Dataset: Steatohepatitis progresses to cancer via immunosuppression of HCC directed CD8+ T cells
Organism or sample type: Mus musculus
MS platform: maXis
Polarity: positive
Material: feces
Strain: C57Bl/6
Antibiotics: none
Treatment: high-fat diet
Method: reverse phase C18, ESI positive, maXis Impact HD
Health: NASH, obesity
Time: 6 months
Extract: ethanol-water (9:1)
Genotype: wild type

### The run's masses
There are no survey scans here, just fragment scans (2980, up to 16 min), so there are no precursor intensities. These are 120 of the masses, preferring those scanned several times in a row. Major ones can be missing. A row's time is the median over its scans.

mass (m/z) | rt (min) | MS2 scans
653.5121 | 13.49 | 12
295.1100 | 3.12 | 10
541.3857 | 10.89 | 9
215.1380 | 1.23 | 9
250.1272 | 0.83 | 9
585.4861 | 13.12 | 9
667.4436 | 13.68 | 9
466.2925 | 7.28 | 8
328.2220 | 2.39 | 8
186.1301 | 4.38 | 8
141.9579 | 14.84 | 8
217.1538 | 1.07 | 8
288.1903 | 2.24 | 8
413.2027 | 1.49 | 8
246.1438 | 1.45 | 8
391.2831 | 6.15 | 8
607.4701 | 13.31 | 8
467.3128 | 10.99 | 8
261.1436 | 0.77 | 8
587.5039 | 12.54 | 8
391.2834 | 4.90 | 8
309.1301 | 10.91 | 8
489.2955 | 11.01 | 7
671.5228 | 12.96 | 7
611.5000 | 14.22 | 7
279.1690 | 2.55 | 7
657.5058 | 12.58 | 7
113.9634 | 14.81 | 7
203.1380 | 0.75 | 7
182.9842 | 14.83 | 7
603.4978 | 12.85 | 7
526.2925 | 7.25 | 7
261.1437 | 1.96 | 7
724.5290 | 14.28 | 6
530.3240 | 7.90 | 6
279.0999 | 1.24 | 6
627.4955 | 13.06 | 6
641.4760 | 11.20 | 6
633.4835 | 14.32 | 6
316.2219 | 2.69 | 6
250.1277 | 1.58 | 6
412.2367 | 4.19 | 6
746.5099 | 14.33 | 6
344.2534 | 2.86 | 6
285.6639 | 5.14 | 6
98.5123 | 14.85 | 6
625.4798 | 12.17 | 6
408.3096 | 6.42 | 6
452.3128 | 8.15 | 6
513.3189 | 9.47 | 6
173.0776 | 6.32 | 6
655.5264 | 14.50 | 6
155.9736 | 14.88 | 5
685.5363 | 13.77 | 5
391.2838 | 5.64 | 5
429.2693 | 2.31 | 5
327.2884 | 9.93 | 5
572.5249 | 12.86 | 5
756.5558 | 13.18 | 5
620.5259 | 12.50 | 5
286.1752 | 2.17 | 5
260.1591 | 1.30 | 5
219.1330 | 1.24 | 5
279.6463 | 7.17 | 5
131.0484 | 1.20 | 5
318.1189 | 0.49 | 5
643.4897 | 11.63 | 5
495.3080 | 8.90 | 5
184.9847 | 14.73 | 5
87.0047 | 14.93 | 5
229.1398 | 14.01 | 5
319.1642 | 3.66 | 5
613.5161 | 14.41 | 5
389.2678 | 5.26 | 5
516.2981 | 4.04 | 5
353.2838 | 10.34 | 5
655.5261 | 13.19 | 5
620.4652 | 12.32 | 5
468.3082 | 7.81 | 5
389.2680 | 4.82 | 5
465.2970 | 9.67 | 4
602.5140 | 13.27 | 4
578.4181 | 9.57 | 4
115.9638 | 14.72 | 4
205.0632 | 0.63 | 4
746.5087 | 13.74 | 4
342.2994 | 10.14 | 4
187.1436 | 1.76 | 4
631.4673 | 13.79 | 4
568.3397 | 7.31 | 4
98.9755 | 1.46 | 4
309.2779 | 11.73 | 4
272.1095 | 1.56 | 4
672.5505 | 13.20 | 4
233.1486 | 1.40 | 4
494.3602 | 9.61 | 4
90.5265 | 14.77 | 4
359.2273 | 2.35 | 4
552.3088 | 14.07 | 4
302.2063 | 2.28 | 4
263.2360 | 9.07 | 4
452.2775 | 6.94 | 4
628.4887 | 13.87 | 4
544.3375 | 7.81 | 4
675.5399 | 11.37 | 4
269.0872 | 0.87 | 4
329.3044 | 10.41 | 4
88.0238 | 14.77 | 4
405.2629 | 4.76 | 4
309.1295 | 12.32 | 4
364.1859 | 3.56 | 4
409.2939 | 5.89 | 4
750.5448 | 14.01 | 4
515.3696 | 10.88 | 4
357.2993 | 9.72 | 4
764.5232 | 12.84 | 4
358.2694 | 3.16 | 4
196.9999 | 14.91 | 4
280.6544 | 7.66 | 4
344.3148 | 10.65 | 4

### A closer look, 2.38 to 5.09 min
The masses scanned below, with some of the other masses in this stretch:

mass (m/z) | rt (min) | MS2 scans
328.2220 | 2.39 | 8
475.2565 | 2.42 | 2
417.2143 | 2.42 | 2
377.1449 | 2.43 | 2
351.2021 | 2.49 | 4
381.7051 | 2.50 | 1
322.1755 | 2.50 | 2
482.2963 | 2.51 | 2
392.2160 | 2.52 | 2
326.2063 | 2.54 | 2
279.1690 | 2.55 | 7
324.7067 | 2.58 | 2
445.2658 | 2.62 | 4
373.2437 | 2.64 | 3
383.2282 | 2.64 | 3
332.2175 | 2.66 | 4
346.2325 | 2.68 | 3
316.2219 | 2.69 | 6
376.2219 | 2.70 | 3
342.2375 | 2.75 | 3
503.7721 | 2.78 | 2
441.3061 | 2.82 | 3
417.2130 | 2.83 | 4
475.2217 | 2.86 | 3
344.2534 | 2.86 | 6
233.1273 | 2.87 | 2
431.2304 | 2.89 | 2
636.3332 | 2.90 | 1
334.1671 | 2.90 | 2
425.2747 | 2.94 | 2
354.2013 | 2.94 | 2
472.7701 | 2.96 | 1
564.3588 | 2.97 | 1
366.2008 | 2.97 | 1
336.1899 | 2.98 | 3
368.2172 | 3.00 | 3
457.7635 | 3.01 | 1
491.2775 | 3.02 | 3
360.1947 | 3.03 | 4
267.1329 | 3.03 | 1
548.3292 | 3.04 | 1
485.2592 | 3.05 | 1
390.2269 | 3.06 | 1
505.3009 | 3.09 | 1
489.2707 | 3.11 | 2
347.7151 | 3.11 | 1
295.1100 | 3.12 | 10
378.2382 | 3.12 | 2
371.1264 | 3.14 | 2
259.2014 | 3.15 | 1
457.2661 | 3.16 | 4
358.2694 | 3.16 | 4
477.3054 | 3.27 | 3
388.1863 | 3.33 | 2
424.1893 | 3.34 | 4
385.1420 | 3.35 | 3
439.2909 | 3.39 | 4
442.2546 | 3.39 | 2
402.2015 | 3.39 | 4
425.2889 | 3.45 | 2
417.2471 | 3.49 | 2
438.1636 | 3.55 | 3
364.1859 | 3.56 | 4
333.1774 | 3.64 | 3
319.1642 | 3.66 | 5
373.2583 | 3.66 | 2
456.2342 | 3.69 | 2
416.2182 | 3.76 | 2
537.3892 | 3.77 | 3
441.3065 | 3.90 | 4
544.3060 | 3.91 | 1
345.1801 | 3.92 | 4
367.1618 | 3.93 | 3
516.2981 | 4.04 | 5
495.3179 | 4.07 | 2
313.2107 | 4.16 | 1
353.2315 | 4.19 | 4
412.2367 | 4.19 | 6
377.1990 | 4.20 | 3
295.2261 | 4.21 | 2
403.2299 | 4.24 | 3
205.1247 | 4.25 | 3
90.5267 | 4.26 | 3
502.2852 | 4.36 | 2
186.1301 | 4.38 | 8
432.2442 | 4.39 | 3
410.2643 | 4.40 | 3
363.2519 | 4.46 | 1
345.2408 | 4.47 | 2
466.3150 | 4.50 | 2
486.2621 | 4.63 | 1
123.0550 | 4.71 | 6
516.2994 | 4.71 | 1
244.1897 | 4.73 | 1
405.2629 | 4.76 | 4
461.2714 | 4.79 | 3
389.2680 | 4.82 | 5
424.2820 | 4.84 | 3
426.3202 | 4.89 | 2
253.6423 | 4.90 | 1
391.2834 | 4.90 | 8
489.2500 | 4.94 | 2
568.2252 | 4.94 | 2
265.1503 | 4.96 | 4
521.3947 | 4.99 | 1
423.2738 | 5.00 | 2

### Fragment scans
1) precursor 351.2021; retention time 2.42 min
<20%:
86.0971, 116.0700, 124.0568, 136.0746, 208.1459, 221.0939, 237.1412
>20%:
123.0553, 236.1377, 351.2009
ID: Best ion formula, uncertain: C17H27N4O4+.
Peak assignments:
m/z 86.0971 C5H12N+
m/z 116.0700 C5H10NO2+
m/z 123.0553 C6H7N2O+
m/z 136.0746 C8H10NO+
m/z 236.1377 C12H18N3O2+
m/z 351.2009 C17H27N4O4+ precursor

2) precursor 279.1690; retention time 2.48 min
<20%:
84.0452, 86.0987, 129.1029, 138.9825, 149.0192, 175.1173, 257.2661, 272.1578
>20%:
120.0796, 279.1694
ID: C15H23N2O3+; most likely C15H22N2O3 as [M+H]+. No structure assigned. Likely class: Carboxylic acids and derivatives.
Peak assignments:
m/z 84.0452 C4H6NO+
m/z 120.0796 C8H10N+
m/z 129.1029 C6H13N2O+
m/z 279.1694 C15H23N2O3+ precursor

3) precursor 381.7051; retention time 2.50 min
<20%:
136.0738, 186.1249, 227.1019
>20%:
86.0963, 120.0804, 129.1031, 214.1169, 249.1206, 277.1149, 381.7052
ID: Low-mass fragments fit 129.1031 C6H13N2O+, 120.0804 C8H10N+, 86.0963 C5H12N+.

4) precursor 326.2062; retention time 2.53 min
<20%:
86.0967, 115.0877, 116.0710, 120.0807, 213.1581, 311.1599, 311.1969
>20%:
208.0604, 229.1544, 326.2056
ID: C16H28N3O4+; most likely C16H27N3O4 as [M+H]+. No structure assigned. Likely class: Polypeptides.
Peak assignments:
m/z 86.0967 C5H12N+
m/z 115.0877 C5H11N2O+
m/z 116.0710 C5H10NO2+
m/z 120.0807 C8H10N+
m/z 213.1581 C11H21N2O2+
m/z 229.1544 C11H21N2O3+ (C5H7NO lost)
m/z 326.2056 C16H28N3O4+ precursor
Structure candidates for C16H27N3O4 [M+H]+, most likely first:
16% Pro-Pro-Ile, CCC(C)C(NC(=O)C1CCCN1C(=O)C1CCCN1)C(=O)O
3% Pro-Pro-Leu, CC(C)CC(NC(=O)C1CCCN1C(=O)C1CCCN1)C(=O)O
81% other

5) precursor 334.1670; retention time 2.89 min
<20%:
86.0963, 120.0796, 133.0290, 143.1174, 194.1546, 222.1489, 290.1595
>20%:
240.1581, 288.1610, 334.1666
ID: C15H28NO5S+; most likely C15H27NO5S as [M+H]+. No structure assigned. Likely class: Carboxylic acids and derivatives.
Peak assignments:
m/z 86.0963 C5H12N+
m/z 120.0796 C8H10N+
m/z 133.0290 C8H5O2+
m/z 194.1546 C12H20NO+
m/z 222.1489 C13H20NO2+
m/z 240.1581 C13H22NO3+ (C2H6O2S lost)
m/z 288.1610 C14H26NO3S+ (CH2O2 lost)
m/z 334.1666 C15H28NO5S+ precursor
Structure candidates for C15H27NO5S [M+H]+, most likely first:
16% CSCCC(NC(=O)CCCCCCCCC(=O)O)C(=O)O (in silico)
84% other

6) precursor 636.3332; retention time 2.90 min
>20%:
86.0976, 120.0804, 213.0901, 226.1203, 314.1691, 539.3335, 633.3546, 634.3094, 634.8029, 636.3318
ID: Low-mass fragments fit 120.0804 C8H10N+, 86.0976 C5H12N+.

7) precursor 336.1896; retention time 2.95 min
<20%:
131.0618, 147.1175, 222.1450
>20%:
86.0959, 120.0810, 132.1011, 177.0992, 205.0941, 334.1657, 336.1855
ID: C17H26N3O4+; most likely C17H25N3O4 as [M+H]+. No structure assigned. A better scan would help confirm this.
Peak assignments:
m/z 86.0959 C5H12N+
m/z 120.0810 C8H10N+
m/z 132.1011 C6H14NO2+
m/z 147.1175 C11H15+
m/z 222.1450 C8H20N3O4+
Structure candidates for C17H25N3O4 [M+H]+, most likely first:
13% Phe-Ala-Val, CC(NC(=O)C(N)Cc1ccccc1)C(=O)NC(C(=O)O)C(C)C
10% Phe-Gly-Leu, CC(C)CC(NC(=O)CNC(=O)C(N)Cc1ccccc1)C(=O)O
7% Leu-Gly-Phe, CC(C)CC(N)C(=O)NCC(=O)NC(Cc1ccccc1)C(=O)O
7% Gly-Phe-Ile, CCC(C)C(NC(=O)C(Cc1ccccc1)NC(=O)CN)C(=O)O
6% Phe-Gly-Ile, CCC(C)C(NC(=O)CNC(=O)C(N)Cc1ccccc1)C(=O)O
57% other

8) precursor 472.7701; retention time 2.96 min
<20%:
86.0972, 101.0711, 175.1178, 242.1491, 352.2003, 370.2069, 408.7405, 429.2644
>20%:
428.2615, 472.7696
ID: Low-mass fragments fit 101.0711 C4H9N2O+, 86.0972 C5H12N+.

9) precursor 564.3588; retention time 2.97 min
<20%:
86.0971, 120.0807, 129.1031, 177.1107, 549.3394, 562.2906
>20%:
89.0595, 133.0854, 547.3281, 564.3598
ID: Best ion formula, uncertain: C24H54NO13+.
Peak assignments:
m/z 89.0595 C4H9O2+
m/z 133.0854 C6H13O3+
m/z 177.1107 C8H17O4+
m/z 547.3281 C24H51O13+ (NH3 lost)
m/z 564.3598 C24H54NO13+ precursor

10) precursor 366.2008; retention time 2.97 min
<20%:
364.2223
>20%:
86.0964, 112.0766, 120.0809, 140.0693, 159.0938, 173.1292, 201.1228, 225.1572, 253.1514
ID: Best ion formula, uncertain: C18H28N3O5+.
Peak assignments:
m/z 86.0964 C5H12N+
m/z 112.0766 C6H10NO+
m/z 120.0809 C8H10N+
m/z 140.0693 C7H10NO2+
m/z 173.1292 C8H17N2O2+
m/z 201.1228 C9H17N2O3+
m/z 225.1572 C12H21N2O2+
Structure candidates for C18H27N3O5 [M+H]+, most likely first:
14% Ser-Leu-Phe, CC(C)CC(NC(=O)C(N)CO)C(=O)NC(Cc1ccccc1)C(=O)O
11% Leu-Ser-Phe, CC(C)CC(N)C(=O)NC(CO)C(=O)NC(Cc1ccccc1)C(=O)O
8% Ser-Ile-Phe, CCC(C)C(NC(=O)C(N)CO)C(=O)NC(Cc1ccccc1)C(=O)O
4% CC(C)CC(NC(=O)C(O)CN)C(=O)NC(Cc1ccccc1)C(=O)O
4% Phe-Ser-Leu, CC(C)CC(NC(=O)C(CO)NC(=O)C(N)Cc1ccccc1)C(=O)O
59% other

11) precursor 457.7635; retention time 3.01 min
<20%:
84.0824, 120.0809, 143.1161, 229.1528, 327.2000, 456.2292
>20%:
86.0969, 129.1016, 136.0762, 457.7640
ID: Low-mass fragments fit 136.0762 C8H10NO+, 120.0809 C8H10N+, 86.0969 C5H12N+.

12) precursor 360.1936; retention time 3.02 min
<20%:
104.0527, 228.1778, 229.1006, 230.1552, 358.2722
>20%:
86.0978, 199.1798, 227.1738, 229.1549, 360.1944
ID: C16H30N3O4S+; most likely C16H29N3O4S as [M+H]+. No structure assigned.
Peak assignments:
m/z 104.0527 C4H10NS+
m/z 199.1798 C11H23N2O+
m/z 227.1738 C12H23N2O2+
m/z 229.1006 C10H17N2O2S+
m/z 229.1549 C11H21N2O3+
m/z 360.1944 C16H30N3O4S+ precursor
Structure candidates for C16H29N3O4S [M+H]+, most likely first:
15% Met-Pro-Ile, CCC(C)C(NC(=O)C1CCCN1C(=O)C(N)CCSC)C(=O)O
5% Met-Pro-Leu, CSCCC(N)C(=O)N1CCCC1C(=O)NC(CC(C)C)C(=O)O
80% other

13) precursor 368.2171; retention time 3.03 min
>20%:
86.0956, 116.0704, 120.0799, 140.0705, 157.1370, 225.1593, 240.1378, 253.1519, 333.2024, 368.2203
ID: C18H30N3O5+; most likely C18H29N3O5 as [M+H]+. No structure assigned. A better scan would help confirm this.
Peak assignments:
m/z 86.0956 C5H12N+
m/z 116.0704 C5H10NO2+
m/z 120.0799 C8H10N+
m/z 140.0705 C7H10NO2+
m/z 225.1593 C12H21N2O2+
m/z 240.1378 C16H18NO+
m/z 253.1519 C13H21N2O3+
m/z 368.2203 C18H30N3O5+ precursor

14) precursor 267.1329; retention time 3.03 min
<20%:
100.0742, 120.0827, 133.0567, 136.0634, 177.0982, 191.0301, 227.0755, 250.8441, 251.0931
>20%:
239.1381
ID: Best ion formula, uncertain: C13H19N2O4+. This spectrum alone may not be enough to confirm it.
Peak assignments:
m/z 100.0742 C5H10NO+
m/z 239.1381 C12H19N2O3+ (CO lost)

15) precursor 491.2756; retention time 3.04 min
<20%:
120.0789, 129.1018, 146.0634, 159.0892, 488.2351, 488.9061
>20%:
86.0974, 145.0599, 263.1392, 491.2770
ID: Low-mass fragments fit 86.0974 C5H12N+.

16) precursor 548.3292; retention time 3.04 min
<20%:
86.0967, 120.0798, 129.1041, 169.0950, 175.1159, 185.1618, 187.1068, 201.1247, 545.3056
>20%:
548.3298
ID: Low-mass fragments fit 86.0967 C5H12N+.

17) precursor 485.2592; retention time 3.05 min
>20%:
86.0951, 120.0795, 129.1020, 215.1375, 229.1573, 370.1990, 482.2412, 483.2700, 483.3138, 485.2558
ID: Best ion formula, uncertain: C22H37N4O8+. This spectrum alone may not be enough to confirm it.
Peak assignments:
m/z 86.0951 C5H12N+
m/z 120.0795 C8H10N+
m/z 129.1020 C6H13N2O+
m/z 215.1375 C10H19N2O3+
m/z 229.1573 C16H21O+
m/z 485.2558 C22H37N4O8+ precursor

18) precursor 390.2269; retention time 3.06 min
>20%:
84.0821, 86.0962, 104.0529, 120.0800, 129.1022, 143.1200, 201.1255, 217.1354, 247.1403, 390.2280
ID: Low-mass fragments fit 86.0962 C5H12N+.

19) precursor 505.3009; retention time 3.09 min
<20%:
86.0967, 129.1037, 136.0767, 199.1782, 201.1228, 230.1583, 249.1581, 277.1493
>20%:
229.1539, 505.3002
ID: Tentatively CCC(C)C(NC(=O)C1CCCN1C(=O)C(NC(=O)C(N)Cc1ccc(O)cc1)C(C)CC)C(=O)O or a related isomer (C26H40N4O6, [M+H]+).
Peak assignments:
m/z 86.0967 C5H12N+
m/z 136.0767 C8H10NO+
m/z 199.1782 C11H23N2O+
m/z 229.1539 C11H21N2O3+
m/z 249.1581 C14H21N2O2+
m/z 277.1493 C10H21N4O5+
m/z 505.3002 C26H41N4O6+ precursor
Structure candidates for C26H40N4O6 [M+H]+, most likely first:
38% CCC(C)C(NC(=O)C1CCCN1C(=O)C(NC(=O)C(N)Cc1ccc(O)cc1)C(C)CC)C(=O)O
3% CCC(C)C(NC(=O)C1CCCN1C(=O)C(CC(C)C)NC(=O)C(N)Cc1ccc(O)cc1)C(=O)O (in silico)
3% CCC(C)C(NC(=O)C(N)Cc1ccc(O)cc1)C(=O)N1CCCC1C(=O)NC(CC(C)C)C(=O)O (in silico)
56% other

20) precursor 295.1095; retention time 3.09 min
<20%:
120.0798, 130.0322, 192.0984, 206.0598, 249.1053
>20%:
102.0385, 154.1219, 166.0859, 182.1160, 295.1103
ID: C14H19N2O3S+; most likely C14H18N2O3S as [M+H]+. No structure assigned.
Peak assignments:
m/z 120.0798 C8H10N+
m/z 130.0322 C5H8NOS+
m/z 154.1219 C9H16NO+
m/z 166.0859 C9H12NO2+
m/z 182.1160 C10H16NO2+
m/z 249.1053 C13H17N2OS+ (CH2O2 lost)
m/z 295.1103 C14H19N2O3S+ precursor
Structure candidates for C14H18N2O3S [M+H]+, most likely first:
47% CC1NC(C(=O)NC(Cc2ccccc2)C(=O)O)CS1
53% other

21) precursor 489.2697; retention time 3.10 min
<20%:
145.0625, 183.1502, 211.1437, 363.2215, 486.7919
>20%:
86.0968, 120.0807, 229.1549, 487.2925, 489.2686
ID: Best ion formula, uncertain: C23H38N4NaO6+. Another ion of the same compound would help confirm this.
Peak assignments:
m/z 86.0968 C5H12N+
m/z 120.0807 C8H10N+
m/z 145.0625 C8H10NaO+
m/z 183.1502 C10H19N2O+
m/z 489.2686 C23H38N4NaO6+ precursor

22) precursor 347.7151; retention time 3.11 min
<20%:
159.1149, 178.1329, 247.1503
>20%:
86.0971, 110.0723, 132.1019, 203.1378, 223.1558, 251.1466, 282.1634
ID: Low-mass fragments fit 86.0971 C5H12N+.

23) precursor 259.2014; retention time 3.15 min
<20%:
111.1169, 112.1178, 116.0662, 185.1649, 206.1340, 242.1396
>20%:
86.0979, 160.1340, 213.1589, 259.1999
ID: C13H27N2O3+; most likely C13H26N2O3 as [M+H]+. No structure assigned. Likely class: Carboxylic acids and derivatives. A better scan would help confirm this.
Peak assignments:
m/z 111.1169 C8H15+
m/z 160.1340 C8H18NO2+ (C5H9NO lost)
m/z 185.1649 C10H21N2O+ (C3H6O2 lost)
m/z 213.1589 C11H21N2O2+ (C2H6O lost)
m/z 259.1999 C13H27N2O3+ precursor
Structure candidates for C13H26N2O3 [M+H]+, most likely first:
14% Leu-leu-ome, COC(=O)C(CC(C)C)NC(=O)C(N)CC(C)C
4% CCC(C)C(NC(=O)C(N)CC(C)C)C(=O)OC (in silico)
3% methyl 2-(3-isopentylureido)-3-methylpentanoate, CCC(C)C(NC(=O)NCCC(C)C)C(=O)OC
79% other

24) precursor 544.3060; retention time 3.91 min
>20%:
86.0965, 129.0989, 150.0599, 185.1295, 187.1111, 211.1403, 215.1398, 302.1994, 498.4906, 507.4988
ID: Low-mass fragments fit 86.0965 C5H12N+.

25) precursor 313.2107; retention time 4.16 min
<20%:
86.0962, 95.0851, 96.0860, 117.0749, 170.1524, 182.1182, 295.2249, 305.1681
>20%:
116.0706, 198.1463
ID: C16H29N2O4+; most likely C16H28N2O4 as [M+H]+. No structure assigned. Likely class: Carboxylic acids and derivatives.
Peak assignments:
m/z 86.0962 C5H12N+
m/z 116.0706 C5H10NO2+
m/z 170.1524 C10H20NO+
m/z 182.1182 C10H16NO2+

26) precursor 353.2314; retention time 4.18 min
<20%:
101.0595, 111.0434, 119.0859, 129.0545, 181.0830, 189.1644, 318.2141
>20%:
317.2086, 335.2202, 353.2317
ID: Ion formula C20H33O5+; adduct and structure open.
Peak assignments:
m/z 101.0595 C5H9O2+
m/z 111.0434 C6H7O2+
m/z 119.0859 C9H11+
m/z 129.0545 C6H9O3+
m/z 189.1644 C14H21+
m/z 317.2086 C20H29O3+ (2 H2O lost)
m/z 335.2202 C20H31O4+ (H2O lost)
m/z 353.2317 C20H33O5+ precursor

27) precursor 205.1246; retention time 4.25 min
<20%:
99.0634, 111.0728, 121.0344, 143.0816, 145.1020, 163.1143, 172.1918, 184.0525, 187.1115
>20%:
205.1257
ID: Neutral losses: C2H2O to 163.1143.

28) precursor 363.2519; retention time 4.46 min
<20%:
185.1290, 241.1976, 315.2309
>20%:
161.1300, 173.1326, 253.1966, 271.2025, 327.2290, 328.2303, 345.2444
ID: Ion formula C22H35O4+; adduct and structure open. Likely class: Steroids and steroid derivatives.
Peak assignments:
m/z 173.1326 C13H17+
m/z 253.1966 C19H25+
m/z 271.2025 C19H27O+ (C3H8O3 lost)
m/z 315.2309 C21H31O2+ (CH4O2 lost)
m/z 327.2290 C22H31O2+ (2 H2O lost)
m/z 345.2444 C22H33O3+ (H2O lost)

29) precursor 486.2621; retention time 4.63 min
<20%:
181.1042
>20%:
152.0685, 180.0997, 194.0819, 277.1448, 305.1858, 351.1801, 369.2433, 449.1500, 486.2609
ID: Unknown.

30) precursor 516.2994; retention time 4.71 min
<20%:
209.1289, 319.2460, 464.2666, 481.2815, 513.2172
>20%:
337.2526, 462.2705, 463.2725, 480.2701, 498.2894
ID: Ion formula C26H46NO7S+; adduct and structure open.

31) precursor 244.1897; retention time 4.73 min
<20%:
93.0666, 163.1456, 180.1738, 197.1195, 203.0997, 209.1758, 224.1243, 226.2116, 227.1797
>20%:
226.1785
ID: C13H26NO3+; most likely C13H25NO3 as [M+H]+. No structure assigned.
Peak assignments:
m/z 180.1738 C12H22N+ (CH2O2 + H2O lost)
m/z 226.1785 C13H24NO2+ (H2O lost)
Structure candidates for C13H25NO3 [M+H]+, most likely first:
32% N-Undecanoylglycine, CCCCCCCCCCC(=O)NCC(=O)O
68% other

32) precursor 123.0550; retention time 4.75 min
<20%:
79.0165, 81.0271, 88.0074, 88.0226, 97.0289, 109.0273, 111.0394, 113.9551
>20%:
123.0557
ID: Best ion formula, uncertain: C6H7N2O+. A better scan would help confirm this.

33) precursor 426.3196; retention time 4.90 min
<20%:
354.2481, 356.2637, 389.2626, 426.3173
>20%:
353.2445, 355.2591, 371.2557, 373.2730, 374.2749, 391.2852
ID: Likely cholic acid, CC(CCC(=O)O)C1CCC2C3C(O)CC4CC(O)CCC4(C)C3CC(O)C12C or a close isomer (C24H40O5, [M+NH4]+). Likely class: Steroids and steroid derivatives.
Peak assignments:
m/z 355.2591 C24H35O2+
m/z 373.2730 C24H37O3+ (2 H2O + NH3 lost)
m/z 391.2852 C24H39O4+ (H2O + NH3 lost)
m/z 426.3173 C24H44NO5+ precursor
Structure candidates for C24H40O5 [M+NH4]+, most likely first:
23% cholic acid, CC(CCC(=O)O)C1CCC2C3C(O)CC4CC(O)CCC4(C)C3CC(O)C12C
11% Muricholic acid, CC(CCC(=O)O)C1CCC2C3C(O)C(O)C4CC(O)CCC4(C)C3CCC12C
3% 1,3,12-Trihydroxycholan-24-oic acid, CC(CCC(=O)O)C1CCC2C3CCC4CC(O)CC(O)C4(C)C3CC(O)C12C
3% 6a,12a-Dihydroxylithocholic acid, CC(CCC(=O)O)C1CCC2C3CC(O)C4CC(O)CCC4(C)C3CC(O)C12C
60% other

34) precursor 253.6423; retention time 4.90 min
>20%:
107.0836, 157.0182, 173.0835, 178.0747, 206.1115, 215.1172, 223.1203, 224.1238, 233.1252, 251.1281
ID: Unknown.

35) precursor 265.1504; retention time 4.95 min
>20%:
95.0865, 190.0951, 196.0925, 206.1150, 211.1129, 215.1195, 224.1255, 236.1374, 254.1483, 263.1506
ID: Unknown.

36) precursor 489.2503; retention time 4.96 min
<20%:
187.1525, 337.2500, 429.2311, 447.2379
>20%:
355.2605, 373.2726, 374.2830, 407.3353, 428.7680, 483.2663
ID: C24H41O8S+; most likely C24H40O8S as [M+H]+. No structure assigned. Much of the strong signal is not assigned to this ion.

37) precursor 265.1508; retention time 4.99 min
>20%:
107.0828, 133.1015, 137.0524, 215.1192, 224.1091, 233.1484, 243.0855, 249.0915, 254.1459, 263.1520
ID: No annotation.

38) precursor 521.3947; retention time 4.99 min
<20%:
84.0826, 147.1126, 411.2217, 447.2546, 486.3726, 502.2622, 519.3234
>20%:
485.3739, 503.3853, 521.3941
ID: Ion formula C30H53N2O5+; adduct and structure open. Likely class: Steroids and steroid derivatives.
Peak assignments:
m/z 147.1126 C6H15N2O2+
m/z 485.3739 C30H49N2O3+ (2 H2O lost)
m/z 503.3853 C30H51N2O4+ (H2O lost)
m/z 521.3941 C30H53N2O5+ precursor
Structure candidates for C30H52N2O5 [M+H]+, most likely first:
7% Lys-CDCA, CC(CCC(=O)NC(CCCCN)C(=O)O)C1CCC2C3C(O)CC4CC(O)CCC4(C)C3CCC12C
4% CC(CCC(=O)NCCCCC(N)C(=O)O)C1CCC2C3C(O)CC4CC(O)CCC4(C)C3CCC12C (in silico)
3% Lys-DCA, CC(CCC(=O)NC(CCCCN)C(=O)O)C1CCC2C3CCC4CC(O)CCC4(C)C3CC(O)C12C
86% other

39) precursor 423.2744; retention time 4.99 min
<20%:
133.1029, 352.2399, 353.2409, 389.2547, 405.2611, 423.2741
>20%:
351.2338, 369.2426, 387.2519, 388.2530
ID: C24H39O6+; most likely C24H38O6 as [M+H]+. No structure assigned.
Peak assignments:
m/z 351.2338 C24H31O2+
m/z 369.2426 C24H33O3+ (3 H2O lost)
m/z 387.2519 C24H35O4+ (2 H2O lost)
m/z 405.2611 C24H37O5+ (H2O lost)
m/z 423.2741 C24H39O6+ precursor

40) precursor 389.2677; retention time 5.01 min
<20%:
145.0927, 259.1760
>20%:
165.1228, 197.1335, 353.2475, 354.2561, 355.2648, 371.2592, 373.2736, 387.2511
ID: Ion formula C24H37O4+; adduct and structure open.

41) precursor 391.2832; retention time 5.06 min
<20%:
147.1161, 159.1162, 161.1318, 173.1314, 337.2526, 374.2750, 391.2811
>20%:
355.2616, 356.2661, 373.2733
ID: Elutes with scan 33, and the two masses fit one molecule, C24H40O5, as [M+NH4]+ there and [M+H-H2O]+ here. The ion is then C24H39O4+.
Peak assignments:
m/z 147.1161 C11H15+
m/z 159.1162 C12H15+
m/z 161.1318 C12H17+
m/z 173.1314 C13H17+
m/z 337.2526 C24H33O+ (3 H2O lost)
m/z 355.2616 C24H35O2+ (2 H2O lost)
m/z 373.2733 C24H37O3+ (H2O lost)
m/z 391.2811 C24H39O4+ precursor
Structure candidates, most likely first:
6% 3beta-Hydroxy-11-oxo-5beta-cholan-24-oic Acid, CC(CCC(=O)O)C1CCC2C3CCC4CC(O)CCC4(C)C3C(=O)CC12C as [M+H]+
4% cholic acid, CC(CCC(=O)O)C1CCC2C3C(O)CC4CC(O)CCC4(C)C3CC(O)C12C as [M+H-H2O]+
4% 3a,7k-chenodeoxy-cholic-acid, CC(CCC(=O)O)C1CCC2C3C(=O)CC4CC(O)CCC4(C)C3CCC12C as [M+H]+
86% other

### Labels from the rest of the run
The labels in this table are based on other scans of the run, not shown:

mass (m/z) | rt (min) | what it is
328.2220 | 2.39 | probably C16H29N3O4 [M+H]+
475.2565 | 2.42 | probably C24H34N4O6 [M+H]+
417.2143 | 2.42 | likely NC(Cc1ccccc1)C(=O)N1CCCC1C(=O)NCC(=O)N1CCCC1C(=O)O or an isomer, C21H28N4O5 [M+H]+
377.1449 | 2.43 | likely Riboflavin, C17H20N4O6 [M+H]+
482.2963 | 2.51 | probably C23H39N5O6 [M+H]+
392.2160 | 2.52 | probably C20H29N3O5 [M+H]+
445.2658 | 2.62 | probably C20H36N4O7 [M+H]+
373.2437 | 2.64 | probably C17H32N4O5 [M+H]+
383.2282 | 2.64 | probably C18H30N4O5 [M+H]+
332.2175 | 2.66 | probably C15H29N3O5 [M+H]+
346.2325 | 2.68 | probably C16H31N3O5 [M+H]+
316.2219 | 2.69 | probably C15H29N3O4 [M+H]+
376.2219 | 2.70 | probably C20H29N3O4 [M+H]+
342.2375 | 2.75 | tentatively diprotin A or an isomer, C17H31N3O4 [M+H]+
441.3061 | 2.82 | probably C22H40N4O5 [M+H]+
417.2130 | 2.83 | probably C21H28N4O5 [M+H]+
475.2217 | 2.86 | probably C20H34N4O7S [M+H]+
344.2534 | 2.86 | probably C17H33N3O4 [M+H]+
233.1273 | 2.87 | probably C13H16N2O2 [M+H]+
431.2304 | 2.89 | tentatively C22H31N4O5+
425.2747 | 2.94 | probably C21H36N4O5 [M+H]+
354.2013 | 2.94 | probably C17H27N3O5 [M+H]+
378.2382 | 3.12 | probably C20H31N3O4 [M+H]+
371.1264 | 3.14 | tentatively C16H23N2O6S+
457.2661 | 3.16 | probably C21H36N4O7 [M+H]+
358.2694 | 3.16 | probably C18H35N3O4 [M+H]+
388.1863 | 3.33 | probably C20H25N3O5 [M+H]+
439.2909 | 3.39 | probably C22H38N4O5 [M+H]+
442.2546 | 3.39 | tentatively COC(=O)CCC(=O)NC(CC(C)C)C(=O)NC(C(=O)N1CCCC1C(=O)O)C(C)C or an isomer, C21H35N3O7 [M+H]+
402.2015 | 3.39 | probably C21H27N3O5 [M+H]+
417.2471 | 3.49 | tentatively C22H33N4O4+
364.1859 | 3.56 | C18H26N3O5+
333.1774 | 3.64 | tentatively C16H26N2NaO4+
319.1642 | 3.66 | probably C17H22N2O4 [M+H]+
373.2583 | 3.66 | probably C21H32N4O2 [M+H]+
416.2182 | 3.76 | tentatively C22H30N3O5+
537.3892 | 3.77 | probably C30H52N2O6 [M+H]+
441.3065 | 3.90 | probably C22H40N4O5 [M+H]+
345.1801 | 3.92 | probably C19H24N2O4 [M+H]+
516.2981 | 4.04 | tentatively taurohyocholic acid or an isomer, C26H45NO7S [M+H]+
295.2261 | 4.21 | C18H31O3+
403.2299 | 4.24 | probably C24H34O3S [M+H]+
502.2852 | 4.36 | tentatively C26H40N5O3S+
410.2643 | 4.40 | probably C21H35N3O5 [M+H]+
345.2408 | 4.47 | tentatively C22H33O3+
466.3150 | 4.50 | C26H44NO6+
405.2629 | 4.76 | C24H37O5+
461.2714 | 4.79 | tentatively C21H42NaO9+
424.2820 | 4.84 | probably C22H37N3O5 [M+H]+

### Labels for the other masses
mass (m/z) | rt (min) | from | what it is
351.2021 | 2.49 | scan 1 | tentatively C17H27N4O4+
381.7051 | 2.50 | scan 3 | unlabelled
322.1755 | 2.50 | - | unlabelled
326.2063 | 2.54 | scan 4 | probably C16H27N3O4 [M+H]+
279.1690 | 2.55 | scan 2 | probably C15H22N2O3 [M+H]+
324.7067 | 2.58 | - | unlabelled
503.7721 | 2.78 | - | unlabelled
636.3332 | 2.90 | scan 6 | unlabelled
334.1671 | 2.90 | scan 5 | probably C15H27NO5S [M+H]+
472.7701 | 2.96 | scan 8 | unlabelled
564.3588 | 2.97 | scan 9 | tentatively C24H54NO13+
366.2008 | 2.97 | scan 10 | tentatively C18H28N3O5+
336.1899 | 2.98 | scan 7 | probably C17H25N3O4 [M+H]+
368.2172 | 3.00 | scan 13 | probably C18H29N3O5 [M+H]+
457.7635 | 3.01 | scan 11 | unlabelled
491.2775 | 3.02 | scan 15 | unlabelled
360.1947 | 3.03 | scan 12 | probably C16H29N3O4S [M+H]+
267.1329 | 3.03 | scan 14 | tentatively C13H19N2O4+
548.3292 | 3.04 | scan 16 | unlabelled
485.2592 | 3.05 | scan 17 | tentatively C22H37N4O8+
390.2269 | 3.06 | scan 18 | unlabelled
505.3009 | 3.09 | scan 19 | tentatively CCC(C)C(NC(=O)C1CCCN1C(=O)C(NC(=O)C(N)Cc1ccc(O)cc1)C(C)CC)C(=O)O or an isomer, C26H40N4O6 [M+H]+
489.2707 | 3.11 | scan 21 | tentatively C23H38N4NaO6+
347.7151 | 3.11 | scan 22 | unlabelled
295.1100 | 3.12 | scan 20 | probably C14H18N2O3S [M+H]+
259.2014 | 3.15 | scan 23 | probably C13H26N2O3 [M+H]+
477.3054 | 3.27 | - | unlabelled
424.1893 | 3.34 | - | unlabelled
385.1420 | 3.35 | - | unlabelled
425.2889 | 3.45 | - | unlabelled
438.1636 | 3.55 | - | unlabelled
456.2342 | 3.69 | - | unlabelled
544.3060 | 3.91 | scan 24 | unlabelled
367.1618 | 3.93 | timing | probably [M+Na]+ of the molecule that gives 345.1801 (C19H24N2O4)
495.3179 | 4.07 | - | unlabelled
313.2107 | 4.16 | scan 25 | probably C16H28N2O4 [M+H]+
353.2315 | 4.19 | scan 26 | C20H33O5+
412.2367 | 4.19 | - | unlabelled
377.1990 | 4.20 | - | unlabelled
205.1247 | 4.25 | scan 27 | unlabelled
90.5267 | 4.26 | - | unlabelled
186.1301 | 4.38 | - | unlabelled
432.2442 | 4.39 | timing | probably [M+Na]+ of the molecule that gives 410.2643 (C21H35N3O5)
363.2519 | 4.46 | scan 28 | C22H35O4+
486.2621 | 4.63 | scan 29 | unlabelled
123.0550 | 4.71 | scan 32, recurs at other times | tentatively C6H7N2O+ (perhaps background, or a peak's tail)
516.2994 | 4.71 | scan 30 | probably C26H46NO7S+
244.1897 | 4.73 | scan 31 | probably C13H25NO3 [M+H]+
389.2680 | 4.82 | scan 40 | probably C24H37O4+
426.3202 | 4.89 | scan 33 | likely cholic acid or an isomer, C24H40O5 [M+NH4]+
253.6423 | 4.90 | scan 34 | unlabelled
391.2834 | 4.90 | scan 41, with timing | probably [M+H-H2O]+ of the molecule that gives 426.3202 (likely cholic acid or an isomer)
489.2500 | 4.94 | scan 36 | probably C24H40O8S [M+H]+ (the spectrum may be mixed)
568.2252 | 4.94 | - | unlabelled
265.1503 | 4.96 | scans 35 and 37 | unlabelled
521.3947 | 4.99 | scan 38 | C30H53N2O5+
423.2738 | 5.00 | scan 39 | probably C24H38O6 [M+H]+

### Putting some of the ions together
- At 3.92 min, 2 masses probably come from one molecule, C19H24N2O4: 345.1801 [M+H]+ and 367.1618 [M+Na]+.
- At 4.40 min, 2 masses probably come from one molecule, C21H35N3O5: 410.2643 [M+H]+ and 432.2442 [M+Na]+.
- At 4.89 min, 2 masses probably come from one molecule, likely cholic acid or an isomer (C24H40O5): 426.3202 [M+NH4]+ and 391.2834 [M+H-H2O]+.